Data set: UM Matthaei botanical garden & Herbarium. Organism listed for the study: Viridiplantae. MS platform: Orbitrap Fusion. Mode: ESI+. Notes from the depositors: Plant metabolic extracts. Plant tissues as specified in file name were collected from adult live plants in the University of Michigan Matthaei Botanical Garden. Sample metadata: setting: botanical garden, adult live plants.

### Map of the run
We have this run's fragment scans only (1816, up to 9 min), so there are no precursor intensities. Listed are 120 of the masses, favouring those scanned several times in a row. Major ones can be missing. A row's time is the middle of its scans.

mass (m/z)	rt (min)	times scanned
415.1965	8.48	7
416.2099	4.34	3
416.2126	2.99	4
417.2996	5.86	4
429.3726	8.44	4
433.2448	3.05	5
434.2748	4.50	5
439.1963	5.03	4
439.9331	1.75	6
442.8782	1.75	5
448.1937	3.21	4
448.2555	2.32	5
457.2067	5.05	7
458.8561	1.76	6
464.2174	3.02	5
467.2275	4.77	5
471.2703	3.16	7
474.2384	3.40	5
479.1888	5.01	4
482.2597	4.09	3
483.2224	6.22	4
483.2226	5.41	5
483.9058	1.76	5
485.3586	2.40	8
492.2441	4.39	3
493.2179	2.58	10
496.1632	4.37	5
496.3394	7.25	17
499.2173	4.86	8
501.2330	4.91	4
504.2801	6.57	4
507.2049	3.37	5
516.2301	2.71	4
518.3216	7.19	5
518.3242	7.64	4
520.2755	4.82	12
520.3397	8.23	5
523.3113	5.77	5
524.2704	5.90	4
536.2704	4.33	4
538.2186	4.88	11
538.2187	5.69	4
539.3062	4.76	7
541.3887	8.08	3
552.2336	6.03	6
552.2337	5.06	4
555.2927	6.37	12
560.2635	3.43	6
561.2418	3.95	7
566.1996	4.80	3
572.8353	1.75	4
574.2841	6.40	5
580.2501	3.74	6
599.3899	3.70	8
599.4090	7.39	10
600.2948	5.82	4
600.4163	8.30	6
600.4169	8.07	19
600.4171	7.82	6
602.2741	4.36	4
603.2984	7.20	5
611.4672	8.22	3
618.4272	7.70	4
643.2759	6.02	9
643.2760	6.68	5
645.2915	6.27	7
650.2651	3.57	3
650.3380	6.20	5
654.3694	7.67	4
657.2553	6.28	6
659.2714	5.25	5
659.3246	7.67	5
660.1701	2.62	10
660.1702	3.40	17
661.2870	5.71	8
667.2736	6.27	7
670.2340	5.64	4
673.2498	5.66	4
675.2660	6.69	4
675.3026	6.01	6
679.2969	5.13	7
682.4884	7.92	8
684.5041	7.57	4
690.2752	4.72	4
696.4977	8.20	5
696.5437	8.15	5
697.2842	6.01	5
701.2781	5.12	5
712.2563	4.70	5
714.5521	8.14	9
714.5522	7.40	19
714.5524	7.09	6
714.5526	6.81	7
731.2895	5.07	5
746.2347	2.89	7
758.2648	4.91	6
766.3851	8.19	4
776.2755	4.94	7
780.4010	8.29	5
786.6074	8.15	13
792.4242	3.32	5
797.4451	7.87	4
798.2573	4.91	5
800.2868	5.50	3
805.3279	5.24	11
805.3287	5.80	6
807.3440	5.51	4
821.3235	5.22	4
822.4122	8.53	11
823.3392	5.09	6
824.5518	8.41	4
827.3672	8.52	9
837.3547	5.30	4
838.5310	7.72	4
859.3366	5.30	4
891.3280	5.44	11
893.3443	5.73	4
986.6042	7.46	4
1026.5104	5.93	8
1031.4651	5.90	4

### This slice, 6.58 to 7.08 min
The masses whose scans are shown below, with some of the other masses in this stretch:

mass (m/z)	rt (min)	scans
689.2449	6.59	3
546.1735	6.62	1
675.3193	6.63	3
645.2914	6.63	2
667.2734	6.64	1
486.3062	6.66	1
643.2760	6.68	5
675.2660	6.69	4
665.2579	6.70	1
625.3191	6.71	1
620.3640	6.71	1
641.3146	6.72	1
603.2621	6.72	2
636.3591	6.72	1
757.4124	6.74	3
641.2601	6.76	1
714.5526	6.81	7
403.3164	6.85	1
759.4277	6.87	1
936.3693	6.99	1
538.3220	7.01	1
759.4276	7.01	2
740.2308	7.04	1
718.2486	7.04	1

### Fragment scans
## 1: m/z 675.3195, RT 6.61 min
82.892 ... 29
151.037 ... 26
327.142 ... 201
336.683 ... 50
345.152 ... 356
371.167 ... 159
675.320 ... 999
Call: Ion formula probably C30H52NaO15+. Likely class: Saccharolipids.
Peaks:
- m/z 151.037 C6H8NaO3+
- m/z 327.142 C14H24NaO7+
- m/z 345.152 C14H26NaO8+
- m/z 371.167 C16H28NaO8+
- m/z 675.320 C30H52NaO15+ precursor

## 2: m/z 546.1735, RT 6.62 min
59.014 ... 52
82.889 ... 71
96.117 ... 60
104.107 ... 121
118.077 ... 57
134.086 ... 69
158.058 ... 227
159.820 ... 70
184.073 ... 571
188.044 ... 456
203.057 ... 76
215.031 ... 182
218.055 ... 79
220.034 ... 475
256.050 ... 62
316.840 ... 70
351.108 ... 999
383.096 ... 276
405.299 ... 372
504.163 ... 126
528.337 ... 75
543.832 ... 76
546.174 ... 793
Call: Formula candidates: C23H33NO12P+ 0.21. Mass differences fit C2H2O to 504.163. Small ions: 104.107 C5H14NO+.

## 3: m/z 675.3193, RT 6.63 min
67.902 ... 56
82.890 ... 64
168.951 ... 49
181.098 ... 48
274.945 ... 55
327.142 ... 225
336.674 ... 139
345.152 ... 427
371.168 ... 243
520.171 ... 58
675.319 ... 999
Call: Ion formula probably C36H42N8NaO4+. What was isolated is the M+2 isotope of that ion.

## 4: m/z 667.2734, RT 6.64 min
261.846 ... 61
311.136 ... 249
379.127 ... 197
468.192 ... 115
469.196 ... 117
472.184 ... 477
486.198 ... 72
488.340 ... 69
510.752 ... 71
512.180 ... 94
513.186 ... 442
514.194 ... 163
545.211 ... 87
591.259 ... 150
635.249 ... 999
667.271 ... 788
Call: C35H40N4NaO8+; most likely C35H40N4O8 as [M+Na]+. No structure assigned. Likely class: Tetrapyrroles and derivatives.
Peaks:
- m/z 379.127 C19H20N2NaO5+
- m/z 468.192 C28H26N3O4+ (C7H14NNaO4 lost)
- m/z 469.196 C23H30N2NaO7+ (C12H10N2O lost)
- m/z 472.184 C25H27N3NaO5+ (C10H13NO3 lost)
- m/z 512.180 C27H27N3NaO6+ (C8H13NO2 lost)
- m/z 513.186 C27H28N3NaO6+•
- m/z 514.194 C27H29N3NaO6+ (C8H11NO2 lost)
- m/z 591.259 C33H36N4NaO5+ (C2H4O3 lost)
- m/z 635.249 C34H36N4NaO7+ (CH4O lost)
- m/z 667.271 C35H40N4NaO8+ precursor
Candidates for C35H40N4O8 [M+Na]+, with the chance of each:
- C=CC1=C(C)C(Cc2[nH]c(C3c4[nH]c(Cc5[nH]c(C=O)c(C)c5CCO)c(C)c4C(=O)C3C(=O)OC)c(CCC(=O)O)c2C)NC1=O, p=25%
- something else, p=75%

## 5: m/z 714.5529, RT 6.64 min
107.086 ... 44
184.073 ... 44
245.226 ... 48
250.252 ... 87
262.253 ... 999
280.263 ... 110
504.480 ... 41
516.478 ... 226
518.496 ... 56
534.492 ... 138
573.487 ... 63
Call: A weak lead: HexCer 34:2;O3, C40H75NO9, [M+H]+.
Peaks:
- m/z 107.086 C8H11+
- m/z 245.226 C18H29+
- m/z 262.253 C18H32N+
- m/z 280.263 C18H34NO+
- m/z 504.480 C33H62NO2+
- m/z 516.478 C34H62NO2+ (C6H14O7 lost)
- m/z 518.496 C34H64NO2+ (C6H12O7 lost)
- m/z 573.487 C37H65O4+

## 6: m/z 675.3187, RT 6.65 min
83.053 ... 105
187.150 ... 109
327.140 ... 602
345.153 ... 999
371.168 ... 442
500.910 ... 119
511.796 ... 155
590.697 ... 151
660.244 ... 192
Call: Ion formula probably C30H52NaO15+. Likely class: Saccharolipids.
Peaks:
- m/z 345.153 C14H26NaO8+
- m/z 371.168 C16H28NaO8+

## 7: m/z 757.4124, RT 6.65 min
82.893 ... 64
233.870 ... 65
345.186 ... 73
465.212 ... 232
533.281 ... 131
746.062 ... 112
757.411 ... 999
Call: Ion formula probably C40H62NaO12+.

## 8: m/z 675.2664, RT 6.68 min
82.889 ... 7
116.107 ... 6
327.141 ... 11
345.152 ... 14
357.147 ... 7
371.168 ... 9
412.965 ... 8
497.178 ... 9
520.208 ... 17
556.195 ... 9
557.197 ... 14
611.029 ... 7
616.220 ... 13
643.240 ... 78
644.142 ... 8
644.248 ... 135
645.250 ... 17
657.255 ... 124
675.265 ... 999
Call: Formula candidates: C33H41F2N4O7S+ 0.78; C35H39N4O10+ 0.22. The first would be C33H40F2N4O7S as [M+H]+. Assuming C33H41F2N4O7S+: peaks explained: 657.255 C33H39F2N4O6S+, 643.240 C32H37F2N4O6S+, 616.220 C32H36F2NO7S+, 116.107 C6H14NO+. Mass differences fit CH4O to 643.240.

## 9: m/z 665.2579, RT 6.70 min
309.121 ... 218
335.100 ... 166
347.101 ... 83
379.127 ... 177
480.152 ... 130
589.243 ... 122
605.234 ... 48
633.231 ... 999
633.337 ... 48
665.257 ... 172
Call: [M+Na]+ of C35H38N4O8; best candidate, uncertain: Ep-PxB-6, C=CC1=C(C)C(=Cc2[nH]c(C3c4[nH]c(Cc5[nH]c(C=O)c(C)c5CCO)c(C)c4C(=O)C3C(=O)OC)c(CCC(=O)O)c2C)NC1=O. Likely class: Tetrapyrroles and derivatives.
Peaks:
- m/z 309.121 C16H18N2NaO3+
- m/z 347.101 C18H16N2NaO4+
- m/z 379.127 C19H20N2NaO5+
- m/z 480.152 C26H23N3NaO5+ (C9H15NO3 lost)
- m/z 633.231 C34H34N4NaO7+ (CH4O lost)
- m/z 665.257 C35H38N4NaO8+ precursor
Candidates for C35H38N4O8 [M+Na]+, with the chance of each:
- Ep-PxB-6, C=CC1=C(C)C(=Cc2[nH]c(C3c4[nH]c(Cc5[nH]c(C=O)c(C)c5CCO)c(C)c4C(=O)C3C(=O)OC)c(CCC(=O)O)c2C)NC1=O, p=60%
- something else, p=40%

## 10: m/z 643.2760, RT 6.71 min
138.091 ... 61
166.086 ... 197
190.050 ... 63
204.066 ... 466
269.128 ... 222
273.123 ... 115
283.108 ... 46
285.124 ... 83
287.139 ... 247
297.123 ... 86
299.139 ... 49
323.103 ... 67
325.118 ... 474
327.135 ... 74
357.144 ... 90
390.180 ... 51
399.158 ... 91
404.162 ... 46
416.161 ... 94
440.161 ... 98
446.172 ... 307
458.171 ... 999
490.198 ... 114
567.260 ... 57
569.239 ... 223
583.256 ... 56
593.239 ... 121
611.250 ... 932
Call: Elutes with scan 9, and together they fit one molecule, C35H38N4O8, as [M+Na]+ there and [M+H]+ here. [M+H]+, C35H38N4O8, C=CC1=C(C)C(=Cc2[nH]c(C3c4[nH]c(Cc5[nH]c(C=O)c(C)c5CCO)c(C)c4C(=O)C3C(=O)OC)c(CCC(=O)O)c2C)NC1=O, Ep-PxB-6 [level 2] No standard was run, so an isomer is possible.
Peaks:
- m/z 138.091 C8H12NO+
- m/z 166.086 C9H12NO2+
- m/z 190.050 C10H8NO3+
- m/z 204.066 C11H10NO3+
- m/z 269.128 C16H17N2O2+
- m/z 273.123 C15H17N2O3+
- m/z 283.108 C16H15N2O3+
- m/z 285.124 C16H17N2O3+
- m/z 287.139 C16H19N2O3+
- m/z 297.123 C17H17N2O3+
- m/z 299.139 C17H19N2O3+
- m/z 323.103 C18H15N2O4+
- m/z 325.118 C18H17N2O4+
- m/z 327.135 C18H19N2O4+
- m/z 357.144 C19H21N2O5+
- m/z 416.161 C24H22N3O4+
- m/z 440.161 C26H22N3O4+
- m/z 446.172 C25H24N3O5+ (C10H15NO3 lost)
- m/z 458.171 C26H24N3O5+ (C9H15NO3 lost)
- m/z 490.198 C27H28N3O6+ (C8H11NO2 lost)
- m/z 567.260 C33H35N4O5+ (C2H4O3 lost)
- m/z 569.239 C32H33N4O6+ (C3H6O2 lost)
- m/z 583.256 C33H35N4O6+ (C2H4O2 lost)
- m/z 593.239 C34H33N4O6+
- m/z 611.250 C34H35N4O7+ (CH4O lost)

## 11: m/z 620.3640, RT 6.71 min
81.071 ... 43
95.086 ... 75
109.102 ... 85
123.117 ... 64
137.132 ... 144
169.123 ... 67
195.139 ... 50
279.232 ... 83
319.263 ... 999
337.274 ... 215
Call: Formula candidates: C30H54NO12+ 0.60. Assuming C30H54NO12+: assigned ions: 337.274 C21H37O3+, 319.263 C21H35O2+, 279.232 C18H31O2+, 195.139 C12H19O2+, 169.123 C10H17O2+, 137.132 C10H17+, 123.117 C9H15+, 109.102 C8H13+, 95.086 C7H11+, 81.071 C6H9+.

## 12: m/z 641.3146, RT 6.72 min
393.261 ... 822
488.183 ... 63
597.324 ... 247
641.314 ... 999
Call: Ion formula probably C32H49O13+. This scan alone may not settle the call.

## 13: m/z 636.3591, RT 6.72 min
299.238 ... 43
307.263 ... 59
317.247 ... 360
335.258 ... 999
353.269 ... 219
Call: C30H54NO13+; most likely C30H50O13 as [M+NH4]+. No structure assigned.
Peaks:
- m/z 299.238 C21H31O+
- m/z 307.263 C20H35O2+
- m/z 317.247 C21H33O2+
- m/z 335.258 C21H35O3+
- m/z 353.269 C21H37O4+

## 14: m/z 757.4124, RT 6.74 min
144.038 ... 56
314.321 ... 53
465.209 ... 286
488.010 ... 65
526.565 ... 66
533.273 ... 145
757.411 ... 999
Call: Ion formula probably C40H62NaO12+.
Peaks:
- m/z 465.209 C22H34NaO9+
- m/z 757.411 C40H62NaO12+ precursor

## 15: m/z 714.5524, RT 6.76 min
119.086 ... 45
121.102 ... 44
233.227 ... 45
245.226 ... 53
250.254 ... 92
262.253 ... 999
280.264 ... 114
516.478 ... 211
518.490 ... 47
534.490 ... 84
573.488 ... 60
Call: A weak lead: HexCer 34:2;O3, C40H75NO9, [M+H]+.
Peaks:
- m/z 119.086 C9H11+
- m/z 121.102 C9H13+
- m/z 233.227 C17H29+
- m/z 245.226 C18H29+
- m/z 250.254 C17H32N+
- m/z 262.253 C18H32N+
- m/z 280.264 C18H34NO+
- m/z 516.478 C34H62NO2+ (C6H14O7 lost)
- m/z 534.490 C34H64NO3+ (C6H12O6 lost)
- m/z 573.488 C37H65O4+

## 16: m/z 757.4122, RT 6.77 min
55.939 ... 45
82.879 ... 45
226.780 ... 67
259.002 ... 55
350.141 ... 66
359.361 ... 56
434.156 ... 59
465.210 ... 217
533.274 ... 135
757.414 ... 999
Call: Ion formula probably C40H62NaO12+.
Peaks:
- m/z 434.156 C20H27NaO9+•
- m/z 465.210 C22H34NaO9+
- m/z 757.414 C40H62NaO12+ precursor

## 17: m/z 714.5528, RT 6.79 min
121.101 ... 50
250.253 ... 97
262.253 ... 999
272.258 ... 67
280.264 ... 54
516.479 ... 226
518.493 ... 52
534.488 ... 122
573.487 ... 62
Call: A weak lead: HexCer 34:2;O3, C40H75NO9, [M+H]+.
Peaks:
- m/z 121.101 C9H13+
- m/z 250.253 C17H32N+
- m/z 262.253 C18H32N+
- m/z 272.258 C16H34NO2+
- m/z 280.264 C18H34NO+
- m/z 516.479 C34H62NO2+ (C6H14O7 lost)
- m/z 518.493 C34H64NO2+ (C6H12O7 lost)
- m/z 534.488 C34H64NO3+ (C6H12O6 lost)
- m/z 573.487 C37H65O4+

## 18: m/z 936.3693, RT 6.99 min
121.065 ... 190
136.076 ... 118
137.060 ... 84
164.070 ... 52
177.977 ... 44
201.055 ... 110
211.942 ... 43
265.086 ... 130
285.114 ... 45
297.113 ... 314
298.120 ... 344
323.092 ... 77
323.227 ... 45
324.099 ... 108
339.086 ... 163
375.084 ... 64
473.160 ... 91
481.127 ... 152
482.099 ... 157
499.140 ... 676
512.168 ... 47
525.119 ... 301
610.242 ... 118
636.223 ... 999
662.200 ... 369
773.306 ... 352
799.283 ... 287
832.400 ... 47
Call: [M+H]+ of C54H53N3O12; a weak lead is COc1cc(C2Oc3c(OC)cc(C=C(Oc4ccc(C=CC(=O)NCCc5ccc(O)cc5)cc4OC)C(=O)NCCc4ccc(O)cc4)cc3C2C(=O)NCCc2ccc(O)cc2)ccc1O or something close to it.
Peaks:
- m/z 121.065 C8H9O+
- m/z 136.076 C8H10NO+
- m/z 137.060 C8H9O2+
- m/z 164.070 C9H10NO2+
- m/z 201.055 C12H9O3+
- m/z 265.086 C17H13O3+
- m/z 297.113 C18H17O4+
- m/z 298.120 C16H16N3O3+
- m/z 323.092 C19H15O5+
- m/z 324.099 C17H14N3O4+
- m/z 339.086 C19H15O6+
- m/z 375.084 C17H15N2O8+
- m/z 473.160 C28H25O7+
- m/z 482.099 C26H16N3O7+
- m/z 499.140 C29H23O8+
- m/z 512.168 C25H26N3O9+
- m/z 525.119 C30H21O9+
- m/z 636.223 C37H34NO9+
- m/z 662.200 C33H32N3O12+
- m/z 773.306 C45H45N2O10+ (C9H9NO2 lost)
Candidates for C54H53N3O12 [M+H]+, with the chance of each:
- COc1cc(C2Oc3c(OC)cc(C=C(Oc4ccc(C=CC(=O)NCCc5ccc(O)cc5)cc4OC)C(=O)NCCc4ccc(O)cc4)cc3C2C(=O)NCCc2ccc(O)cc2)ccc1O, p=38%
- COc1cc(C=C(Oc2cc3c(cc2OC)C=C(C(=O)NCCc2ccc(O)cc2)C(C(=O)NCCc2ccc(O)cc2)C3c2ccc(O)c(OC)c2)C(=O)NCCc2ccc(O)cc2)ccc1O, p=18%
- something else, p=44%

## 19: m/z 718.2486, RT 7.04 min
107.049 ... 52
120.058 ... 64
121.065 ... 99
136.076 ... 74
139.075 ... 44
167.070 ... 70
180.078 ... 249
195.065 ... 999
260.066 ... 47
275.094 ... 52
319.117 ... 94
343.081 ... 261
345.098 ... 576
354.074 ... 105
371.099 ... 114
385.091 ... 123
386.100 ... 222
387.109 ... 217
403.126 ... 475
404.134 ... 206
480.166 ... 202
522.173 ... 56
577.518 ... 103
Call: Formula candidates: C38H40NO13+ 0.45. Small ions: 136.076 C8H10NO+, 121.065 C8H9O+, 107.049 C7H7O+.

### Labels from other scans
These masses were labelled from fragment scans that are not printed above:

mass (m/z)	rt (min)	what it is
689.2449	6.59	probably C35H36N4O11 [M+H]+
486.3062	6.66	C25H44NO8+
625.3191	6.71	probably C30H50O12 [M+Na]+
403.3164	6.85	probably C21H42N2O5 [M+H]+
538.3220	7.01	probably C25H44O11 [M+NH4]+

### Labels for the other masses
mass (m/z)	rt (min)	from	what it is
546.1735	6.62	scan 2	unknown
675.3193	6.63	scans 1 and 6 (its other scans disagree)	tentatively C30H52NaO15+
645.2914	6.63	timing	probably [M+H]+ of the molecule that gives 667.2734 (C35H40N4O8)
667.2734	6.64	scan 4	probably C35H40N4O8 [M+Na]+
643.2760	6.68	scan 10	putatively Ep-PxB-6, C35H38N4O8 [M+H]+
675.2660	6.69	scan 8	unknown
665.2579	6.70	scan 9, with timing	probably [M+Na]+ of the molecule that gives 643.2760 (putatively Ep-PxB-6)
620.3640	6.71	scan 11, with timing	probably [M+NH4]+ of the molecule that gives 625.3191 (C30H50O12)
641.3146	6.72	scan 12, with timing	tentatively C32H49O13+, though it may just be [M+Na]+ of the molecule that gives 636.3591 (C30H50O13)
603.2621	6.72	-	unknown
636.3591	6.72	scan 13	probably C30H50O13 [M+NH4]+
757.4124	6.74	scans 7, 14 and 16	tentatively C40H62NaO12+
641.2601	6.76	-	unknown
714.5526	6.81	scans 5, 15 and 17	tentatively HexCer 34:2;O3, C40H75NO9 [M+H]+
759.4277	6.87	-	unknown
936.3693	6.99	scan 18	tentatively COc1cc(C2Oc3c(OC)cc(C=C(Oc4ccc(C=CC(=O)NCCc5ccc(O)cc5)cc4OC)C(=O)NCCc4ccc(O)cc4)cc3C2C(=O)NCCc2ccc(O)cc2)ccc1O or an isomer, C54H53N3O12 [M+H]+
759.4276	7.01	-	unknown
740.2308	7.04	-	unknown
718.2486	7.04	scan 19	unknown

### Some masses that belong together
- At 6.64 min, 2 masses probably come from one molecule, C35H40N4O8: 667.2734 [M+Na]+ and 645.2914 [M+H]+.
- At 6.68 min, 2 masses probably come from one molecule, putatively Ep-PxB-6 (C35H38N4O8): 643.2760 [M+H]+ and 665.2579 [M+Na]+.
- At 6.71 min, 2 masses probably come from one molecule, C30H50O12: 625.3191 [M+Na]+ and 620.3640 [M+NH4]+.